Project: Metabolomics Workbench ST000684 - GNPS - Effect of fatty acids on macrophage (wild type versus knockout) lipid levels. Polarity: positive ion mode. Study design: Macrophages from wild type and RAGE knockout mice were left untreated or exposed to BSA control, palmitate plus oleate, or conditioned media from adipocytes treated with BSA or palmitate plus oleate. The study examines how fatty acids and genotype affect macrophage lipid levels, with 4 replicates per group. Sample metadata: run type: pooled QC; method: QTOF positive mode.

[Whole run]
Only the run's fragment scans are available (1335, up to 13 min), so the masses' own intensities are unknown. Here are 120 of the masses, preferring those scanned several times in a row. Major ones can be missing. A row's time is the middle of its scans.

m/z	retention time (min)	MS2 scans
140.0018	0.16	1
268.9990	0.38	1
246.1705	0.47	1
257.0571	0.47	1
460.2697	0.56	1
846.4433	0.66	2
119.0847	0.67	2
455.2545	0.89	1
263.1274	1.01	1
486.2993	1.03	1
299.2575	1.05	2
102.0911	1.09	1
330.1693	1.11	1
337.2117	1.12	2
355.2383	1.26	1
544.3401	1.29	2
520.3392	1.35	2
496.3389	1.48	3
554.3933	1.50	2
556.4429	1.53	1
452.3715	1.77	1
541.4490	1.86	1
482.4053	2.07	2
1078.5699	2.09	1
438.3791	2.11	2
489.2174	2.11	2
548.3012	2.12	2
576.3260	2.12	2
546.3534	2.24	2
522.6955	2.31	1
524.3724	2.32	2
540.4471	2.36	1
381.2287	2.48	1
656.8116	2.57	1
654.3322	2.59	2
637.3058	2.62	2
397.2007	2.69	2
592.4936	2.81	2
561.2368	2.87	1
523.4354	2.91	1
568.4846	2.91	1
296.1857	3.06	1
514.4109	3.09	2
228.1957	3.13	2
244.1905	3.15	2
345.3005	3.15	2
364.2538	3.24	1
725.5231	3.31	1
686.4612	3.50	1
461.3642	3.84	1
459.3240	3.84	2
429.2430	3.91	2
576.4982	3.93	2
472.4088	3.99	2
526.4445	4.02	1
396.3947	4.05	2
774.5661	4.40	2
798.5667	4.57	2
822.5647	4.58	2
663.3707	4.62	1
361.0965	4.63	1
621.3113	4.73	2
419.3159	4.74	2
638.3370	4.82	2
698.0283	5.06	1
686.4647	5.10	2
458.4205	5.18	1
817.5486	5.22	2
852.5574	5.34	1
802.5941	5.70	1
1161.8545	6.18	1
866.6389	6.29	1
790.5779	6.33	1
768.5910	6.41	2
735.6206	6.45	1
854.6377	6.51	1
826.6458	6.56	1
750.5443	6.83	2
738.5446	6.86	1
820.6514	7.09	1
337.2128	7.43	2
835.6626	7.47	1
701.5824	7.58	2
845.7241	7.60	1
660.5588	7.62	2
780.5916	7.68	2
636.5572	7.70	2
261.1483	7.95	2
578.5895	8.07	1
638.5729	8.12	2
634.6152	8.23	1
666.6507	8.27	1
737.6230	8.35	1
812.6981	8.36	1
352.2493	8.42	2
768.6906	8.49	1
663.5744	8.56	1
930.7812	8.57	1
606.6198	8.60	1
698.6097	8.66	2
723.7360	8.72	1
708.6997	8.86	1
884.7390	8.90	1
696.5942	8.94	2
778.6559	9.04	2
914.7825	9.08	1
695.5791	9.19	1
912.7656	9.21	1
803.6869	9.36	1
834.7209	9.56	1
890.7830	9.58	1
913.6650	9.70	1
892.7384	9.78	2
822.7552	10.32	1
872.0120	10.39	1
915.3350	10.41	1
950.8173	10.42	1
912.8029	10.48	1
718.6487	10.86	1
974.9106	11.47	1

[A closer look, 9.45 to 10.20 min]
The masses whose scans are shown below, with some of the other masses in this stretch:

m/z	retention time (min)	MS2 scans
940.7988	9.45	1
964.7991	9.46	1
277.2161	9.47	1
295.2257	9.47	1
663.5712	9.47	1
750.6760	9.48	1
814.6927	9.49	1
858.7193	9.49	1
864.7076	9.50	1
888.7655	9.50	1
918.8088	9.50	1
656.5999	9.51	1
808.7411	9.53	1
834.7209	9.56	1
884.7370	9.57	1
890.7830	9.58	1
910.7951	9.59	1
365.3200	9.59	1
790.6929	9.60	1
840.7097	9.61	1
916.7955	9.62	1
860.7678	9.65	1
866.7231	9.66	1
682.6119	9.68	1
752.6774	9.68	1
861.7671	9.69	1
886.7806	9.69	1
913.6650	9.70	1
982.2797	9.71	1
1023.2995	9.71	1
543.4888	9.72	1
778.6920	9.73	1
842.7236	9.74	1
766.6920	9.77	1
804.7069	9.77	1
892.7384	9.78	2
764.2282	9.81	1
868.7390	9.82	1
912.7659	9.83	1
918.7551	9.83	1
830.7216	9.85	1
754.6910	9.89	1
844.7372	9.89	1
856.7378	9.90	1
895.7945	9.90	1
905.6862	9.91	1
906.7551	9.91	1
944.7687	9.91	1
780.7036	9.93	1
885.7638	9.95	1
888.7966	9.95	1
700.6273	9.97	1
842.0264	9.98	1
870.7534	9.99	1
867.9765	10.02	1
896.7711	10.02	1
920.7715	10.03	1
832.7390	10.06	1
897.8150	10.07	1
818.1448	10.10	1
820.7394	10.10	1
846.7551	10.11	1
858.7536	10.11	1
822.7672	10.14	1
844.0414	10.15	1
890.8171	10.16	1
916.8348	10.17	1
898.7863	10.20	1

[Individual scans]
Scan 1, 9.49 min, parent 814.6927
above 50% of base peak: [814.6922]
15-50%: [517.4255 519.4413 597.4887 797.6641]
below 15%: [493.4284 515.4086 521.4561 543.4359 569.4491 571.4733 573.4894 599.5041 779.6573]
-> triacylglycerol; TG 48:5; C51H88O6; [M+NH4]+.
Peak assignments:
814.6922: precursor
797.6641: C51H89O6+
779.6573: C51H87O5+
599.5041: C39H67O4+
597.4887: C39H65O4+
573.4894: C37H65O4+
571.4733: C37H63O4+
521.4561: C33H61O4+
519.4413: C33H59O4+
517.4255: C33H57O4+
515.4086: C33H55O4+
493.4284: C34H55NO+•

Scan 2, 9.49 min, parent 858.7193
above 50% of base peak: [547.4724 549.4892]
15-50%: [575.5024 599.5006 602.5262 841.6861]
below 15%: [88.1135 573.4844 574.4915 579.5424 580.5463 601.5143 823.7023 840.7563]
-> Best ion formula, uncertain: C53H96NO7+. Confidence 0.70. Class: Glycerolipids.
Peak assignments:
841.6861: C53H93O7+
602.5262: C39H70O4+•
601.5143: C39H69O4+
599.5006: C39H67O4+
580.5463: C40H70NO+
575.5024: C37H67O4+
573.4844: C37H65O4+
547.4724: C35H63O4+

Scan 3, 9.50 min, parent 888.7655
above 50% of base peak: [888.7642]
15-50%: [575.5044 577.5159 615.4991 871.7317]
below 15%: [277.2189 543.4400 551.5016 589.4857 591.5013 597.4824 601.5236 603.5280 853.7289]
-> Ion C55H102NO7+, likely [M+NH4]+ of C55H98O7; structure open. Confidence 0.97. Class: Glycerolipids.
Peak assignments:
888.7642: precursor
871.7317: C55H99O7+
853.7289: C55H97O6+
615.4991: C39H67O5+
577.5159: C37H69O4+
575.5044: C37H67O4+
551.5016: C35H67O4+
543.4400: C35H59O4+

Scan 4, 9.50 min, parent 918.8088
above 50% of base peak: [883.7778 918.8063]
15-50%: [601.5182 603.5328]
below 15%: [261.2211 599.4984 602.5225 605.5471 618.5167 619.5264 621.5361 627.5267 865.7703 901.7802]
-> Best ion formula, uncertain: C57H108NO7+.
Peak assignments:
918.8063: precursor
901.7802: C57H105O7+
883.7778: C57H103O6+
619.5264: C39H71O5+
605.5471: C39H73O4+
603.5328: C39H71O4+
601.5182: C39H69O4+

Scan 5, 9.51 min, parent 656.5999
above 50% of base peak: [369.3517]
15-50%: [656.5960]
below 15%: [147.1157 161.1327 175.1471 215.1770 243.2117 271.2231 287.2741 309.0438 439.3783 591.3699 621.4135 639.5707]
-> Ion C43H78NO3+, likely [M+NH4]+ of C43H74O3; structure open. Confidence 0.76.
Peak assignments:
656.5960: precursor
639.5707: C43H75O3+
369.3517: C27H45+

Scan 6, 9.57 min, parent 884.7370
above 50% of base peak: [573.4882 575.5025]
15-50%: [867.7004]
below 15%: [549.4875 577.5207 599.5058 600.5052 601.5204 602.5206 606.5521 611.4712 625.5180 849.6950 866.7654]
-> Best ion formula, uncertain: C55H98NO7+.
Peak assignments:
867.7004: C55H95O7+
849.6950: C55H93O6+
625.5180: C41H69O4+
601.5204: C39H69O4+
599.5058: C39H67O4+
575.5025: C37H67O4+
573.4882: C37H65O4+
549.4875: C35H65O4+

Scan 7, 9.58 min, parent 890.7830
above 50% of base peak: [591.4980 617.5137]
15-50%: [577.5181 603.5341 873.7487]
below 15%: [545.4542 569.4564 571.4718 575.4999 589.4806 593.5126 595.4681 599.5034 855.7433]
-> Best ion formula, uncertain: C55H104NO7+.
Peak assignments:
873.7487: C55H101O7+
855.7433: C55H99O6+
617.5137: C39H69O5+
603.5341: C39H71O4+
593.5126: C37H69O5+
591.4980: C37H67O5+
589.4806: C37H65O5+
577.5181: C37H69O4+
575.4999: C37H67O4+
545.4542: C35H61O4+

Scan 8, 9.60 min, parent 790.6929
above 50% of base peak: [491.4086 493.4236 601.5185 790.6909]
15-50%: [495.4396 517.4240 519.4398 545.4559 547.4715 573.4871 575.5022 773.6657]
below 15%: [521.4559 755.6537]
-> Lipid: TG 46:3 (C49H88O6, [M+NH4]+).
Peak assignments:
790.6909: precursor
773.6657: C49H89O6+
755.6537: C49H87O5+
601.5185: C39H69O4+
575.5022: C37H67O4+
573.4871: C37H65O4+
547.4715: C35H63O4+
545.4559: C35H61O4+
521.4559: C33H61O4+
519.4398: C33H59O4+
517.4240: C33H57O4+
495.4396: C31H59O4+
493.4236: C31H57O4+
491.4086: C31H55O4+

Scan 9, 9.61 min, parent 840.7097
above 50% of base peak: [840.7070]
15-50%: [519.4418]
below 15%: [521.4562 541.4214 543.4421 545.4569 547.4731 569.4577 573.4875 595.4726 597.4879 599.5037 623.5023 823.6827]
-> triacylglycerol; TG 50:6; C53H90O6; [M+NH4]+. Sum composition; the individual chains are not resolved.
Peak assignments:
840.7070: precursor
823.6827: C53H91O6+
623.5023: C41H67O4+
599.5037: C39H67O4+
597.4879: C39H65O4+
595.4726: C39H63O4+
573.4875: C37H65O4+
569.4577: C37H61O4+
547.4731: C35H63O4+
545.4569: C35H61O4+
543.4421: C35H59O4+
541.4214: C35H57O4+
521.4562: C33H61O4+
519.4418: C33H59O4+

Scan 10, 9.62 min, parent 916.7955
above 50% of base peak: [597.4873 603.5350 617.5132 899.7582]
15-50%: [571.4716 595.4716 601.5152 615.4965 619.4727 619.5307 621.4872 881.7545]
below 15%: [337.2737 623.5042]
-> Ion C57H106NO7+, likely [M+NH4]+ of C57H102O7; structure open. Confidence 0.95. Class: Glycerolipids.
Peak assignments:
881.7545: C57H101O6+
619.5307: C39H71O5+
617.5132: C39H69O5+
615.4965: C39H67O5+
603.5350: C39H71O4+
601.5152: C39H69O4+
571.4716: C37H63O4+
337.2737: C21H37O3+

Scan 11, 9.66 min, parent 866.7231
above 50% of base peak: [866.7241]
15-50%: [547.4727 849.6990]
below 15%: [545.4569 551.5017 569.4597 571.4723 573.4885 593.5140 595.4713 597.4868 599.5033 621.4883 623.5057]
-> triacylglycerol; TG 52:7; C55H92O6; [M+NH4]+. Only the total of carbons and double bonds is known.
Peak assignments:
866.7241: precursor
849.6990: C55H93O6+
623.5057: C41H67O4+
621.4883: C41H65O4+
599.5033: C39H67O4+
597.4868: C39H65O4+
595.4713: C39H63O4+
593.5140: C37H69O5+
573.4885: C37H65O4+
571.4723: C37H63O4+
551.5017: C35H67O4+
547.4727: C35H63O4+
545.4569: C35H61O4+

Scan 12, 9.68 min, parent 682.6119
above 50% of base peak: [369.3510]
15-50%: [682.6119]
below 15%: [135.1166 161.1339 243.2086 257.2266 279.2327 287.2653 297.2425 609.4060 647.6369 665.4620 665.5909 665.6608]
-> Lipid CE 18:2;O (C45H76O3, [M+NH4]+); chains and positions are not fixed. Confidence 0.98.
Peak assignments:
682.6119: precursor
369.3510: C27H45+
297.2425: C18H33O3+

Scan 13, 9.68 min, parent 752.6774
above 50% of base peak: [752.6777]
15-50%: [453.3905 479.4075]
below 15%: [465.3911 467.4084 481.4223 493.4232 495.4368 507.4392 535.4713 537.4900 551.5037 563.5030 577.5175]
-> Lipid: TG 43:1 (C46H86O6, [M+NH4]+). Only the total of carbons and double bonds is known.
Peak assignments:
752.6777: precursor
577.5175: C37H69O4+
563.5030: C36H67O4+
551.5037: C35H67O4+
537.4900: C34H65O4+
535.4713: C34H63O4+
507.4392: C32H59O4+
495.4368: C31H59O4+
493.4232: C31H57O4+
481.4223: C30H57O4+
479.4075: C30H55O4+
467.4084: C29H55O4+
465.3911: C29H53O4+
453.3905: C28H53O4+

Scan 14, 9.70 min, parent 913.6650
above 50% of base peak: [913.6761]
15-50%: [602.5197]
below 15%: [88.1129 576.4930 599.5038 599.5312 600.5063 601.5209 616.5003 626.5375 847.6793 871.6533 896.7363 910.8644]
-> Best ion formula, uncertain: C57H94KO6+.
Peak assignments:
913.6761: precursor
871.6533: C55H92KO5+
847.6793: C55H91O6+
616.5003: C41H69KO+•
602.5197: C41H71K+•
601.5209: C39H69O4+
600.5063: C39H68O4+•
599.5038: C39H67O4+

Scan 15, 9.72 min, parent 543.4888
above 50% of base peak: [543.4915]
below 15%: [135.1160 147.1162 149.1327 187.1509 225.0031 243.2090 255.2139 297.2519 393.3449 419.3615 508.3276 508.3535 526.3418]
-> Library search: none. Formula: undetermined. Fragments with one fitting formula: 149.1327 C11H17+, 147.1162 C11H15+, 135.1160 C10H15+.

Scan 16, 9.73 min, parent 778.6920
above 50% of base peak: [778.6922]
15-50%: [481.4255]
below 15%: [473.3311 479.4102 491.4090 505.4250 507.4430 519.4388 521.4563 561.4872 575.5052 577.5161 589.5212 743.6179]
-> Level 3: TG 45:2 | C48H88O6 | [M+NH4]+. Only the total of carbons and double bonds is known.
Peak assignments:
778.6922: precursor
589.5212: C38H69O4+
577.5161: C37H69O4+
575.5052: C37H67O4+
561.4872: C36H65O4+
521.4563: C33H61O4+
519.4388: C33H59O4+
507.4430: C32H59O4+
505.4250: C32H57O4+
491.4090: C31H55O4+
481.4255: C30H57O4+
479.4102: C30H55O4+

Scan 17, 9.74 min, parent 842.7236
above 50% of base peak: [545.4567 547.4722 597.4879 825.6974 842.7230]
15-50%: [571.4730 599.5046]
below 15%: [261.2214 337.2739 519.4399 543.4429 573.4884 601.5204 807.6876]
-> [M+NH4]+ of TG 50:5, C53H92O6 (rule-based lipid annotation).
Peak assignments:
842.7230: precursor
825.6974: C53H93O6+
807.6876: C53H91O5+
601.5204: C39H69O4+
599.5046: C39H67O4+
597.4879: C39H65O4+
573.4884: C37H65O4+
571.4730: C37H63O4+
547.4722: C35H63O4+
545.4567: C35H61O4+
543.4429: C35H59O4+
519.4399: C33H59O4+
337.2739: C21H37O3+
261.2214: C18H29O+

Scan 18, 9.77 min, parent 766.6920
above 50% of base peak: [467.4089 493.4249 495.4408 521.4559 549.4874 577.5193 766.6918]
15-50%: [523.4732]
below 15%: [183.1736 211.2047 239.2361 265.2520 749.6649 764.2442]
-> [M+NH4]+ of TG 44:1, C47H88O6 (rule-based lipid annotation). Only the total of carbons and double bonds is known.
Peak assignments:
766.6918: precursor
749.6649: C47H89O6+
577.5193: C37H69O4+
549.4874: C35H65O4+
523.4732: C33H63O4+
521.4559: C33H61O4+
495.4408: C31H59O4+
493.4249: C31H57O4+
467.4089: C29H55O4+

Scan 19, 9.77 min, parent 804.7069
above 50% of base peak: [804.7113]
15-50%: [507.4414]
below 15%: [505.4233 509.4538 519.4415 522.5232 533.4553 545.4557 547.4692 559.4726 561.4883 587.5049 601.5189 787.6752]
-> The ion is C50H94NO6+. Confidence 0.98.
Peak assignments:
804.7113: precursor
787.6752: C50H91O6+
601.5189: C39H69O4+
587.5049: C38H67O4+
561.4883: C36H65O4+
559.4726: C36H63O4+
547.4692: C35H63O4+
545.4557: C35H61O4+
533.4553: C34H61O4+
522.5232: C34H68NO2+
519.4415: C33H59O4+
509.4538: C32H61O4+
507.4414: C32H59O4+
505.4233: C32H57O4+

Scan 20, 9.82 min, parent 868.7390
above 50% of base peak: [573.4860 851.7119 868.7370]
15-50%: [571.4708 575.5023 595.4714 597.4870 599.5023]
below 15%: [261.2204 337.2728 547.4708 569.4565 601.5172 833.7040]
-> [M+NH4]+ of TG 52:6, C55H94O6 (rule-based lipid annotation).
Peak assignments:
868.7370: precursor
851.7119: C55H95O6+
833.7040: C55H93O5+
601.5172: C39H69O4+
599.5023: C39H67O4+
597.4870: C39H65O4+
595.4714: C39H63O4+
575.5023: C37H67O4+
573.4860: C37H65O4+
571.4708: C37H63O4+
569.4565: C37H61O4+
547.4708: C35H63O4+
337.2728: C21H37O3+
261.2204: C18H29O+

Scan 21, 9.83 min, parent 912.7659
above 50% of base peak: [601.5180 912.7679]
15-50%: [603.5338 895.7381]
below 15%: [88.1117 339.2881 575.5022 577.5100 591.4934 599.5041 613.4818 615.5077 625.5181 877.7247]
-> Best ion formula, uncertain: C57H102NO7+.
Peak assignments:
912.7679: precursor
895.7381: C57H99O7+
625.5181: C41H69O4+
613.4818: C39H65O5+
603.5338: C39H71O4+
601.5180: C39H69O4+
599.5041: C39H67O4+
575.5022: C37H67O4+

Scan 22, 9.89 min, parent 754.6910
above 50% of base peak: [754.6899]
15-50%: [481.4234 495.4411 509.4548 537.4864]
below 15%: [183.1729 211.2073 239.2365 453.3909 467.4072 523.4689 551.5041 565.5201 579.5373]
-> triacylglycerol; TG 43:0; C46H88O6; [M+NH4]+.
Peak assignments:
754.6899: precursor
565.5201: C36H69O4+
551.5041: C35H67O4+
537.4864: C34H65O4+
523.4689: C33H63O4+
509.4548: C32H61O4+
495.4411: C31H59O4+
481.4234: C30H57O4+
467.4072: C29H55O4+
453.3909: C28H53O4+

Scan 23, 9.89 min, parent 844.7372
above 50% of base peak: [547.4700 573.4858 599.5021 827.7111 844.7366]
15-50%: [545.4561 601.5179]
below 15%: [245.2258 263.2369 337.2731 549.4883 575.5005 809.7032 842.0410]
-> triacylglycerol; TG 50:4; C53H94O6; [M+NH4]+.
Peak assignments:
844.7366: precursor
827.7111: C53H95O6+
809.7032: C53H93O5+
601.5179: C39H69O4+
599.5021: C39H67O4+
575.5005: C37H67O4+
573.4858: C37H65O4+
549.4883: C35H65O4+
547.4700: C35H63O4+
545.4561: C35H61O4+
263.2369: C18H31O+

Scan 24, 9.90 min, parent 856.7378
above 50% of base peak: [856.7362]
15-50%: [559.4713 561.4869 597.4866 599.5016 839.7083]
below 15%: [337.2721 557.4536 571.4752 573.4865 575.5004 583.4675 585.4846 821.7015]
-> Level 3: TG 51:5 | C54H94O6 | [M+NH4]+.
Peak assignments:
856.7362: precursor
839.7083: C54H95O6+
821.7015: C54H93O5+
599.5016: C39H67O4+
597.4866: C39H65O4+
585.4846: C38H65O4+
583.4675: C38H63O4+
575.5004: C37H67O4+
573.4865: C37H65O4+
561.4869: C36H65O4+
559.4713: C36H63O4+
557.4536: C36H61O4+
337.2721: C21H37O3+

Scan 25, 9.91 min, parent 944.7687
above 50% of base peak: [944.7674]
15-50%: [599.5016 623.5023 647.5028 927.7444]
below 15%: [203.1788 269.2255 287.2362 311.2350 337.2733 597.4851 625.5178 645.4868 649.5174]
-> Lipid: TG 58:10 (C61H98O6, [M+NH4]+). Only the total of carbons and double bonds is known.
Peak assignments:
944.7674: precursor
927.7444: C61H99O6+
649.5174: C43H69O4+
647.5028: C43H67O4+
645.4868: C43H65O4+
625.5178: C41H69O4+
623.5023: C41H67O4+
599.5016: C39H67O4+
597.4851: C39H65O4+
337.2733: C21H37O3+
311.2350: C22H31O+
287.2362: C20H31O+
269.2255: C20H29+
203.1788: C15H23+

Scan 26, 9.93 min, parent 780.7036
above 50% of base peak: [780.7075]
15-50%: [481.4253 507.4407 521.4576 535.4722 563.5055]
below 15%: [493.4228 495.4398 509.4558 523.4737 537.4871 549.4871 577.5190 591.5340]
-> Lipid: TG 45:1 (C48H90O6, [M+NH4]+). Sum composition; the individual chains are not resolved.
Peak assignments:
780.7075: precursor
591.5340: C38H71O4+
577.5190: C37H69O4+
563.5055: C36H67O4+
549.4871: C35H65O4+
537.4871: C34H65O4+
535.4722: C34H63O4+
523.4737: C33H63O4+
521.4576: C33H61O4+
509.4558: C32H61O4+
507.4407: C32H59O4+
495.4398: C31H59O4+
493.4228: C31H57O4+
481.4253: C30H57O4+

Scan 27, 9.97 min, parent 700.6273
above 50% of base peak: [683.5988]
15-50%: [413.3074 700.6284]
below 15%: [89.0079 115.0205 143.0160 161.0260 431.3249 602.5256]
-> Tentatively octadecyl 3-(3-octadecoxy-3-oxopropyl)sulfanylpropanoate, CCCCCCCCCCCCCCCCCCOC(=O)CCSCCC(=O)OCCCCCCCCCCCCCCCCCC or a related isomer (C42H82O4S, [M+NH4]+). Confidence 0.52.
Peak assignments:
700.6284: precursor
683.5988: C42H83O4S+
143.0160: C6H7O2S+

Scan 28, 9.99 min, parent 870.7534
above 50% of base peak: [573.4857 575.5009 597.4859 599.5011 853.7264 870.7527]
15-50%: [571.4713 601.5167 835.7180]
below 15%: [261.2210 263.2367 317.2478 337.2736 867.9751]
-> triacylglycerol; TG 52:5; C55H96O6; [M+NH4]+.
Peak assignments:
870.7527: precursor
853.7264: C55H97O6+
835.7180: C55H95O5+
601.5167: C39H69O4+
599.5011: C39H67O4+
597.4859: C39H65O4+
575.5009: C37H67O4+
573.4857: C37H65O4+
571.4713: C37H63O4+
337.2736: C21H37O3+
317.2478: C21H33O2+
263.2367: C18H31O+
261.2210: C18H29O+

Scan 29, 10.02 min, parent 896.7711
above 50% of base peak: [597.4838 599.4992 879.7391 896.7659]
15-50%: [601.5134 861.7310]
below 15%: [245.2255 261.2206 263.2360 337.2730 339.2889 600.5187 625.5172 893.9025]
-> triacylglycerol; TG 54:6; C57H98O6; [M+NH4]+. Only the total of carbons and double bonds is known.
Peak assignments:
896.7659: precursor
879.7391: C57H99O6+
861.7310: C57H97O5+
600.5187: C35H70NO6+
599.4992: C39H67O4+
597.4838: C39H65O4+
337.2730: C21H37O3+
263.2360: C18H31O+
261.2206: C18H29O+

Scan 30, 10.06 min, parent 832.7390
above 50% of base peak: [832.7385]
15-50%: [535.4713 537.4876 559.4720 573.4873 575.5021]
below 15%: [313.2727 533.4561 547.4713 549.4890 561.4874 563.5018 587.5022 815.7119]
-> Lipid: TG 49:3 (C52H94O6, [M+NH4]+).
Peak assignments:
832.7385: precursor
815.7119: C52H95O6+
587.5022: C38H67O4+
575.5021: C37H67O4+
573.4873: C37H65O4+
563.5018: C36H67O4+
561.4874: C36H65O4+
559.4720: C36H63O4+
549.4890: C35H65O4+
547.4713: C35H63O4+
537.4876: C34H65O4+
535.4713: C34H63O4+
533.4561: C34H61O4+
313.2727: C19H37O3+

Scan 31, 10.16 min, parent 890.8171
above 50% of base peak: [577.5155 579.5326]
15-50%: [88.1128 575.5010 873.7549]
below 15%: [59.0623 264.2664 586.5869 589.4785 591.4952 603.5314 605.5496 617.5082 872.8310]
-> The ion is C56H108NO6+. Confidence 0.98. Class: Glycerolipids.
Peak assignments:
605.5496: C39H73O4+
603.5314: C39H71O4+
579.5326: C37H71O4+
577.5155: C37H69O4+
575.5010: C37H67O4+
264.2664: C18H34N+

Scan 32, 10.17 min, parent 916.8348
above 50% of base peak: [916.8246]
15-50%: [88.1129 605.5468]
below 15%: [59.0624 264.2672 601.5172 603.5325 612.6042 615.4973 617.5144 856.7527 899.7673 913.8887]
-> The ion is C58H110NO6+. Confidence 0.95.
Peak assignments:
916.8246: precursor
617.5144: C39H69O5+
605.5468: C39H73O4+
603.5325: C39H71O4+
601.5172: C39H69O4+

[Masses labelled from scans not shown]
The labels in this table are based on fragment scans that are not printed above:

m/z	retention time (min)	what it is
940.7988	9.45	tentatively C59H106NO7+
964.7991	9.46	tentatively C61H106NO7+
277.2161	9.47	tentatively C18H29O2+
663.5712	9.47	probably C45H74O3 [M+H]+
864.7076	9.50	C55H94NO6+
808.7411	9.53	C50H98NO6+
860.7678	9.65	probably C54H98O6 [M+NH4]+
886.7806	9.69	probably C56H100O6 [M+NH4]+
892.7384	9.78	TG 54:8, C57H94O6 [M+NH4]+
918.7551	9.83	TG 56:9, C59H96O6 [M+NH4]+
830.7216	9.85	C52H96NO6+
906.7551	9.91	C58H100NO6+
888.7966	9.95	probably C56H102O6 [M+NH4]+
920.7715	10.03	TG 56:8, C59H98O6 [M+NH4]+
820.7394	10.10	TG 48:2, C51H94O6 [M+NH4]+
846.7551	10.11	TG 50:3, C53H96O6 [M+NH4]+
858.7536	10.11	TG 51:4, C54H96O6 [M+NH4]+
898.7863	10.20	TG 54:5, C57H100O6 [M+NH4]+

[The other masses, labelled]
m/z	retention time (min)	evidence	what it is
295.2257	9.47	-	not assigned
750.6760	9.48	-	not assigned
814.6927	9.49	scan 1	TG 48:5, C51H88O6 [M+NH4]+
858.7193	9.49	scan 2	tentatively C53H96NO7+
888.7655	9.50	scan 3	probably C55H98O7 [M+NH4]+
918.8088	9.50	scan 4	tentatively C57H108NO7+
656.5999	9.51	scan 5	probably C43H74O3 [M+NH4]+
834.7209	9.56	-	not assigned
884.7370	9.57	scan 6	tentatively C55H98NO7+
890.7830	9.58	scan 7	tentatively C55H104NO7+
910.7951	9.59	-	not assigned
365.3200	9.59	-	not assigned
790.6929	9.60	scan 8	TG 46:3, C49H88O6 [M+NH4]+
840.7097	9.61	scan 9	TG 50:6, C53H90O6 [M+NH4]+
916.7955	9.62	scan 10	probably C57H102O7 [M+NH4]+
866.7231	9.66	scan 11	TG 52:7, C55H92O6 [M+NH4]+
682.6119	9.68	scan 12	CE 18:2;O, C45H76O3 [M+NH4]+
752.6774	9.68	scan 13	TG 43:1, C46H86O6 [M+NH4]+
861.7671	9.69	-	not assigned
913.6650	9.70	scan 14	tentatively C57H94KO6+
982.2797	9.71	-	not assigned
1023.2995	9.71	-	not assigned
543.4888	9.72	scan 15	not assigned
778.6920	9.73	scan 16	TG 45:2, C48H88O6 [M+NH4]+
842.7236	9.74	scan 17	TG 50:5, C53H92O6 [M+NH4]+
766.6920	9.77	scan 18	TG 44:1, C47H88O6 [M+NH4]+
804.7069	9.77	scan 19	C50H94NO6+
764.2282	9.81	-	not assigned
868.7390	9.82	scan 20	TG 52:6, C55H94O6 [M+NH4]+
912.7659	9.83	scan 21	tentatively C57H102NO7+
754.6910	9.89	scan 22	TG 43:0, C46H88O6 [M+NH4]+
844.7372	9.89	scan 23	TG 50:4, C53H94O6 [M+NH4]+
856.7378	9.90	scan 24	TG 51:5, C54H94O6 [M+NH4]+
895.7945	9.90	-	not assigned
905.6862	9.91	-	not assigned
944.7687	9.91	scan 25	TG 58:10, C61H98O6 [M+NH4]+
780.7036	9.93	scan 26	TG 45:1, C48H90O6 [M+NH4]+
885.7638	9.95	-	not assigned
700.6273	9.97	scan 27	tentatively octadecyl 3-(3-octadecoxy-3-oxopropyl)sulfanylpropanoate or an isomer, C42H82O4S [M+NH4]+, usually a lab contaminant
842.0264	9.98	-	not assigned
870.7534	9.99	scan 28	TG 52:5, C55H96O6 [M+NH4]+
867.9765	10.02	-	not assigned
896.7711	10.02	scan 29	TG 54:6, C57H98O6 [M+NH4]+
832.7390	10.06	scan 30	TG 49:3, C52H94O6 [M+NH4]+
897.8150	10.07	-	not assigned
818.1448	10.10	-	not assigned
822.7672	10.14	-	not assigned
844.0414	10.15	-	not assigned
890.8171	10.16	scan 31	C56H108NO6+
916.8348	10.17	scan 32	C58H110NO6+